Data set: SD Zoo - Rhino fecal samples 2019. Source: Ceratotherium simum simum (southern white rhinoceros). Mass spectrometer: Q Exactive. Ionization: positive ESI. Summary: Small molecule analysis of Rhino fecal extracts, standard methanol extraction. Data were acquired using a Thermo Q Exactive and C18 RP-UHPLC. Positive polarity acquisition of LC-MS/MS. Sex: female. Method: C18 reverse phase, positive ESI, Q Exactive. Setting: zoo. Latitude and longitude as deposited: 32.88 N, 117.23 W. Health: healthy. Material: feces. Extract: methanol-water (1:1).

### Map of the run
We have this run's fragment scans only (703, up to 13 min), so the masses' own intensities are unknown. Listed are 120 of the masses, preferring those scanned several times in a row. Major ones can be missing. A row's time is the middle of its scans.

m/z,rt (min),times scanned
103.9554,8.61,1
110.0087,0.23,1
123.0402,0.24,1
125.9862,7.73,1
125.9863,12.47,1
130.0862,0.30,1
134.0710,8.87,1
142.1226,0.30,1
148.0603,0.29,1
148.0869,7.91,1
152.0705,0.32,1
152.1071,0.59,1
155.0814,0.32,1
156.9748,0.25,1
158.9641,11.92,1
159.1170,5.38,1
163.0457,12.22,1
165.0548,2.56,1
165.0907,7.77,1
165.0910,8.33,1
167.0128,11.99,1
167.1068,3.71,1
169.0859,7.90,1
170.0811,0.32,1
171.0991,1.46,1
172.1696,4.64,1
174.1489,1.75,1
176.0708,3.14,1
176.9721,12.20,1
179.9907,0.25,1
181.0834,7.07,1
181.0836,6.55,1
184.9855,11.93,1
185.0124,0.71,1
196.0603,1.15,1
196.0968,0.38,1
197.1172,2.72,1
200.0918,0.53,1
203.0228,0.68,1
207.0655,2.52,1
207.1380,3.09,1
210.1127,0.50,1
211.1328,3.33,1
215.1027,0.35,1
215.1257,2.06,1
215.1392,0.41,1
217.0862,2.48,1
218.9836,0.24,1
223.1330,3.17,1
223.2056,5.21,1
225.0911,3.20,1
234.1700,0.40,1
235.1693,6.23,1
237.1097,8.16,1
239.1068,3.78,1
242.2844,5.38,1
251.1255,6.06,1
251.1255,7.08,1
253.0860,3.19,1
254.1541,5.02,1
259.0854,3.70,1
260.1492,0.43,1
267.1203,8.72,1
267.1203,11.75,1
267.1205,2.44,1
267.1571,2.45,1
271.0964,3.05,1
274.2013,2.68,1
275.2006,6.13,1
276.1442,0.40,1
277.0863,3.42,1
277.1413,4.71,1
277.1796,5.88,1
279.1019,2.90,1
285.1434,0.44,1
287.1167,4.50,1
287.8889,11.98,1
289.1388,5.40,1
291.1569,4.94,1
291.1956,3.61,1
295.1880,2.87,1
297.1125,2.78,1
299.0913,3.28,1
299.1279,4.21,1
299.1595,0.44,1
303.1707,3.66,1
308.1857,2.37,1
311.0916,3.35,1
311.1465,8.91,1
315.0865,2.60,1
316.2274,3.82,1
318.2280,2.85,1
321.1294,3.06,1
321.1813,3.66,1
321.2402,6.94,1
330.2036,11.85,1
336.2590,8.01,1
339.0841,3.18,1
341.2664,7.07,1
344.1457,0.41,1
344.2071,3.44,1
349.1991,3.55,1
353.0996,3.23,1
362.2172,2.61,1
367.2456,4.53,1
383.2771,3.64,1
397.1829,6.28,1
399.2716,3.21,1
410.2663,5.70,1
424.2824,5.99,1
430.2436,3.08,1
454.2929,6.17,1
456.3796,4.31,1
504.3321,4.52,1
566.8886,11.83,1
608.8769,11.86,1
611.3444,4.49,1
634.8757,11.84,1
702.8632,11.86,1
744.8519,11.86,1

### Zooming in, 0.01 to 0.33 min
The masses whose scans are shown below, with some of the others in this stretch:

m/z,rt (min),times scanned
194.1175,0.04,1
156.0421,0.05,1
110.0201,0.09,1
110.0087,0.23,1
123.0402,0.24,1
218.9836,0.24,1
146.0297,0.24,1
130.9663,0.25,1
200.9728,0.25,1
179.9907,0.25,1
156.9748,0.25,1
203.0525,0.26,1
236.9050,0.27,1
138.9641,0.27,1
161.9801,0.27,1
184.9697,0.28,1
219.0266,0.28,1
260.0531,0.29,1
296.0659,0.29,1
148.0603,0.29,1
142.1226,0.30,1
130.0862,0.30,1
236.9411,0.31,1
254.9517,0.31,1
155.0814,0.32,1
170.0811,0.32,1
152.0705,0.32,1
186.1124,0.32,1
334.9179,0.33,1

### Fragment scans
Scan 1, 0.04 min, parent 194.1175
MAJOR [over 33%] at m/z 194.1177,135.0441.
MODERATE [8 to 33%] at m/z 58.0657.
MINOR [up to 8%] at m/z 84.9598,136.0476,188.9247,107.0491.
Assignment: [M]+ of C11H16NO2; best candidate, uncertain: (4-carboxyphenyl)methyl-trimethylazanium, C[N+](C)(C)Cc1ccc(C(=O)O)cc1. Confidence 0.57.
Annotated peaks:
58.0657 = C3H8N+
107.0491 = C7H7O+ loss of C4H9NO
135.0441 = C8H7O2+ loss of C3H9N
194.1177 = precursor
Structure candidates for C11H16NO2 [M]+, most likely first:
(4-carboxyphenyl)methyl-trimethylazanium, C[N+](C)(C)Cc1ccc(C(=O)O)cc1, p=57%
(3-carboxyphenyl)methyl-trimethylazanium, C[N+](C)(C)Cc1cccc(C(=O)O)c1, p=6%
not listed, p=37%

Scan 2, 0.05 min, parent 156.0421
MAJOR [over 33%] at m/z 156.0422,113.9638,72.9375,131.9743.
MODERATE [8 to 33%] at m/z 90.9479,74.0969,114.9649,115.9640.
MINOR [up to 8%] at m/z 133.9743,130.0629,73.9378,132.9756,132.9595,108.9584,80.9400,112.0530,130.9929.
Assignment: Reads as inorganic or metal-containing ion. A better scan would help confirm this. Confidence 0.78.

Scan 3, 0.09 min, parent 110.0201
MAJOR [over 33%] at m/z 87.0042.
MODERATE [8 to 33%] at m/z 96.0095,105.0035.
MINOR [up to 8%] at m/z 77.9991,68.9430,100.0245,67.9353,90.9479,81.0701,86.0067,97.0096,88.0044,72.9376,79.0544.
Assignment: Reads as inorganic or metal-containing ion. Confidence 0.92.

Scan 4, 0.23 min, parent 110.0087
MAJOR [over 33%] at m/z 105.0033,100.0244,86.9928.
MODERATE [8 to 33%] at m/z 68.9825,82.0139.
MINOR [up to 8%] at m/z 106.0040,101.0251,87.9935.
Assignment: Likely magnesium adduct ion: MgC3H4NO2+. Confidence 0.96.

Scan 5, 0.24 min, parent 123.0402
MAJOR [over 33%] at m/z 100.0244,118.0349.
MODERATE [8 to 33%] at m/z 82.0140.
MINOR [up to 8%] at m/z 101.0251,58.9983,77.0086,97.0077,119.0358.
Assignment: Likely magnesium adduct ion: MgC4H7N2O+. Confidence 0.89.

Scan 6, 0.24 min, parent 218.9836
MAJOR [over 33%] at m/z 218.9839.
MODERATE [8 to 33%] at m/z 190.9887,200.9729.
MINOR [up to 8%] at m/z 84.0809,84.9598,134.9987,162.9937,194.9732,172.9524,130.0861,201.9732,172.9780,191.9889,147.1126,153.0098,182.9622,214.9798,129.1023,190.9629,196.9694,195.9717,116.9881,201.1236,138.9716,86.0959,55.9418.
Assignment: Best ion formula, uncertain: C7H4N2NaO3S+. The call may need more than this one scan. Confidence 0.69.
Annotated peaks:
134.9987 = C4H4N2NaS+ loss of C3O3
162.9937 = C5H4N2NaOS+ loss of C2O2
190.9887 = C6H4N2NaO2S+ loss of CO
218.9839 = precursor

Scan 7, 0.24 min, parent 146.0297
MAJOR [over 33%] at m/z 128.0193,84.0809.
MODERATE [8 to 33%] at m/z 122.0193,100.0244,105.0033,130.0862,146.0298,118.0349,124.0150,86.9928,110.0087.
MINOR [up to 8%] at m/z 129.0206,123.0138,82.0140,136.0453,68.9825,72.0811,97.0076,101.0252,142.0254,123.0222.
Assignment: Likely magnesium adduct ion: MgC3H8NO4+. Confidence 0.67.

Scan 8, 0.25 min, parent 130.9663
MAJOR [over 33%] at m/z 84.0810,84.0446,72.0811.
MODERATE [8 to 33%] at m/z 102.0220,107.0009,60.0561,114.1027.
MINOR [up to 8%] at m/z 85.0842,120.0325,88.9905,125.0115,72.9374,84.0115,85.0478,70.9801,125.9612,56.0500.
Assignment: Likely iron adduct ion: FeC2H5NO2+. A better scan would help confirm this. Confidence 0.95.

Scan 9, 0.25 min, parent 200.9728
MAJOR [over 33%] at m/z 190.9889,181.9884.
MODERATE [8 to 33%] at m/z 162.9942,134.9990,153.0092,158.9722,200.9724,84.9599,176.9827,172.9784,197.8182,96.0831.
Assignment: Likely magnesium adduct ion: MgC8H3NO2S+. Confidence 0.62.

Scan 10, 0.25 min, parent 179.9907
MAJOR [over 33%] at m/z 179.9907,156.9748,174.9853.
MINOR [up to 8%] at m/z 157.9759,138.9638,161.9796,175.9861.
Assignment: Reads as inorganic or metal-containing ion. Confidence 0.80.

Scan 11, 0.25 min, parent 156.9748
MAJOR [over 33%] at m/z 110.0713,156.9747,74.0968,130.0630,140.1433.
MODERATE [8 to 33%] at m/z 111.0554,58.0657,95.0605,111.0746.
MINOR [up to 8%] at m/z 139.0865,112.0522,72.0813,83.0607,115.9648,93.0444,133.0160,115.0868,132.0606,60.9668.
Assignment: No formula scored well. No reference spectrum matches.

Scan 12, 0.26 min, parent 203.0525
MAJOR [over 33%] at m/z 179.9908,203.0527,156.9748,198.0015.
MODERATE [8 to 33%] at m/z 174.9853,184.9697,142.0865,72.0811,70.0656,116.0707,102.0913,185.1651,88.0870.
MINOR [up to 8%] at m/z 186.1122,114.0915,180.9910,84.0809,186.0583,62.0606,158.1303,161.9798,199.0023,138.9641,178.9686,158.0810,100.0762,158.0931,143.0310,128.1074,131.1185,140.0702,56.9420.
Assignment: No formula scored well. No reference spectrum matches.

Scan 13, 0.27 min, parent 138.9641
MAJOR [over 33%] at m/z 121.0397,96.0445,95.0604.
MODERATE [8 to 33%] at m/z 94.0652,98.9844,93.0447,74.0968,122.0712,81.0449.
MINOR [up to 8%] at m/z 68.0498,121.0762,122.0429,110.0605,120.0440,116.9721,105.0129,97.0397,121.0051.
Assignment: No formula scored well. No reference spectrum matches.

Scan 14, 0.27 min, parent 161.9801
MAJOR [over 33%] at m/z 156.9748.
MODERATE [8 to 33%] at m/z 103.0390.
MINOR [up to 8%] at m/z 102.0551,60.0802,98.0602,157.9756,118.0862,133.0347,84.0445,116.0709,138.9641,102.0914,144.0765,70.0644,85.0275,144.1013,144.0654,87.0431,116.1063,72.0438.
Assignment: No formula scored well. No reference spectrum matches.

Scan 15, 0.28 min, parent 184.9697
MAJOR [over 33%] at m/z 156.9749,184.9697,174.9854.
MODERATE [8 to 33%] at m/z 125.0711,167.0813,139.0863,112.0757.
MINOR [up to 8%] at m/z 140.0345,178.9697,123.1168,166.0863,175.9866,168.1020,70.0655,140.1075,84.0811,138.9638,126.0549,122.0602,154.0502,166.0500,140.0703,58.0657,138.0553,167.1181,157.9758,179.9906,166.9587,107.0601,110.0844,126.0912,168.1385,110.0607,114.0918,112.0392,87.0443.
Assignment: Reads as inorganic or metal-containing ion. A better scan would help confirm this. Confidence 0.78.

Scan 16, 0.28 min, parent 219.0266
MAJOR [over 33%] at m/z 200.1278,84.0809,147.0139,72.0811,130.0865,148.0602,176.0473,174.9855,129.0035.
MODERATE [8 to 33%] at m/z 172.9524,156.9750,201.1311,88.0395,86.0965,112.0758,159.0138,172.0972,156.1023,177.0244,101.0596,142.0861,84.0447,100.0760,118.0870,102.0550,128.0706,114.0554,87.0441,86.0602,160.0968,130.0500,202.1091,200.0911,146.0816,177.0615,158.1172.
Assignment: By mass alone: 130.0500 C5H8NO3+, 114.0554 C5H8NO2+, 102.0550 C4H8NO2+, 88.0395 C3H6NO2+, 86.0602 C4H8NO+, 84.0447 C4H6NO+. Possible markers: 84.0447 (glutamate or glutamine fragment). No formula scored well. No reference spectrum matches.

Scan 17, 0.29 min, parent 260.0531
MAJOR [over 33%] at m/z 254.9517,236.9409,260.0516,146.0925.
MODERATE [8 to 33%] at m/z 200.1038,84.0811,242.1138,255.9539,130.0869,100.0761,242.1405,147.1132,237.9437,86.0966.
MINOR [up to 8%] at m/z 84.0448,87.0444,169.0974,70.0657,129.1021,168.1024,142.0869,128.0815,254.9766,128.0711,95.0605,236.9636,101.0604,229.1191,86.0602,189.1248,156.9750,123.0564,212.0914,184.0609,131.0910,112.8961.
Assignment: Best ion formula, uncertain: C6H15NO8P+. The call may need more than this one scan.

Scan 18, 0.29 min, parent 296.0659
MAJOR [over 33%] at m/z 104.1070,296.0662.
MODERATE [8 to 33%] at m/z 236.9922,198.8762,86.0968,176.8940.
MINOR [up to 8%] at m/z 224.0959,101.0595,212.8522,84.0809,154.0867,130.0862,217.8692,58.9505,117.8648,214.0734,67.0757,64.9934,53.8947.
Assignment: [M+K]+ of C8H20NO6P, probably Glycero-3-phosphocholine, C[N+](C)(C)CCOP(=O)([O-])OCC(O)CO. Confidence 0.89. Likely class: Glycerophospholipids.
Annotated peaks:
86.0968 = C5H12N+
101.0595 = C5H9O2+
104.1070 = C5H14NO+ choline
236.9922 = C5H11KO6P+ (*CCOP(=O)([O-])OCC(O)CO)
296.0662 = precursor
Structure candidates for C8H20NO6P [M+K]+, most likely first:
Glycero-3-phosphocholine, C[N+](C)(C)CCOP(=O)([O-])OCC(O)CO, p=89%
not listed, p=11%

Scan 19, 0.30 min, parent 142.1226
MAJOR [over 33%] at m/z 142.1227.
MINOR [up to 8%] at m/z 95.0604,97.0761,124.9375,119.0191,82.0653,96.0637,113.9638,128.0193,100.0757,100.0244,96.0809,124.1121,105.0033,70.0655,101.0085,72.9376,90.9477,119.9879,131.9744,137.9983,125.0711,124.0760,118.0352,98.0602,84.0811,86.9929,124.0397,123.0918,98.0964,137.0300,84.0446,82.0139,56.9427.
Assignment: Best ion formula, uncertain: C8H16NO+.

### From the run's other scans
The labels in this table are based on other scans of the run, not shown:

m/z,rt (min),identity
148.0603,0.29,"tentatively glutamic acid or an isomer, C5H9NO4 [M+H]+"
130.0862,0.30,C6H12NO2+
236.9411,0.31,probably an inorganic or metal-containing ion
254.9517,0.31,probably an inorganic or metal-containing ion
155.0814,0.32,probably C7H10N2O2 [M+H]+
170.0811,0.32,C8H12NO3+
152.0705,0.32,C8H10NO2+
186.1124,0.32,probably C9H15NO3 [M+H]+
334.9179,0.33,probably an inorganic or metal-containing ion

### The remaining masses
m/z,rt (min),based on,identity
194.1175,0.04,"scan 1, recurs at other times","tentatively (4-carboxyphenyl)methyl-trimethylazanium, C11H16NO2 [M]+, usually a lab contaminant (perhaps background, or a peak's tail)"
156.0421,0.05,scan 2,probably an inorganic or metal-containing ion
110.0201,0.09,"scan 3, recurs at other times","probably an inorganic or metal-containing ion (perhaps background, or a peak's tail)"
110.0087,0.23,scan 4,probably a magnesium adduct ion
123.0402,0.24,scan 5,probably a magnesium adduct ion
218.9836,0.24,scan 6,tentatively C7H4N2NaO3S+
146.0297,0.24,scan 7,probably a magnesium adduct ion
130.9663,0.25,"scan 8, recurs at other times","probably an iron adduct ion (perhaps background, or a peak's tail)"
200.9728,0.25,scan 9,probably a magnesium adduct ion
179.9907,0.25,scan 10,probably an inorganic or metal-containing ion
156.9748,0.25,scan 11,not assigned
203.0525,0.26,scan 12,not assigned
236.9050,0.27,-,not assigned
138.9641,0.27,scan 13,not assigned
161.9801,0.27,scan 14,not assigned
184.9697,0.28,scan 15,probably an inorganic or metal-containing ion
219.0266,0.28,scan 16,not assigned
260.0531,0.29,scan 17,tentatively C6H15NO8P+
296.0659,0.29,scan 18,"likely Glycero-3-phosphocholine, C8H20NO6P [M+K]+"
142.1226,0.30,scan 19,tentatively C8H16NO+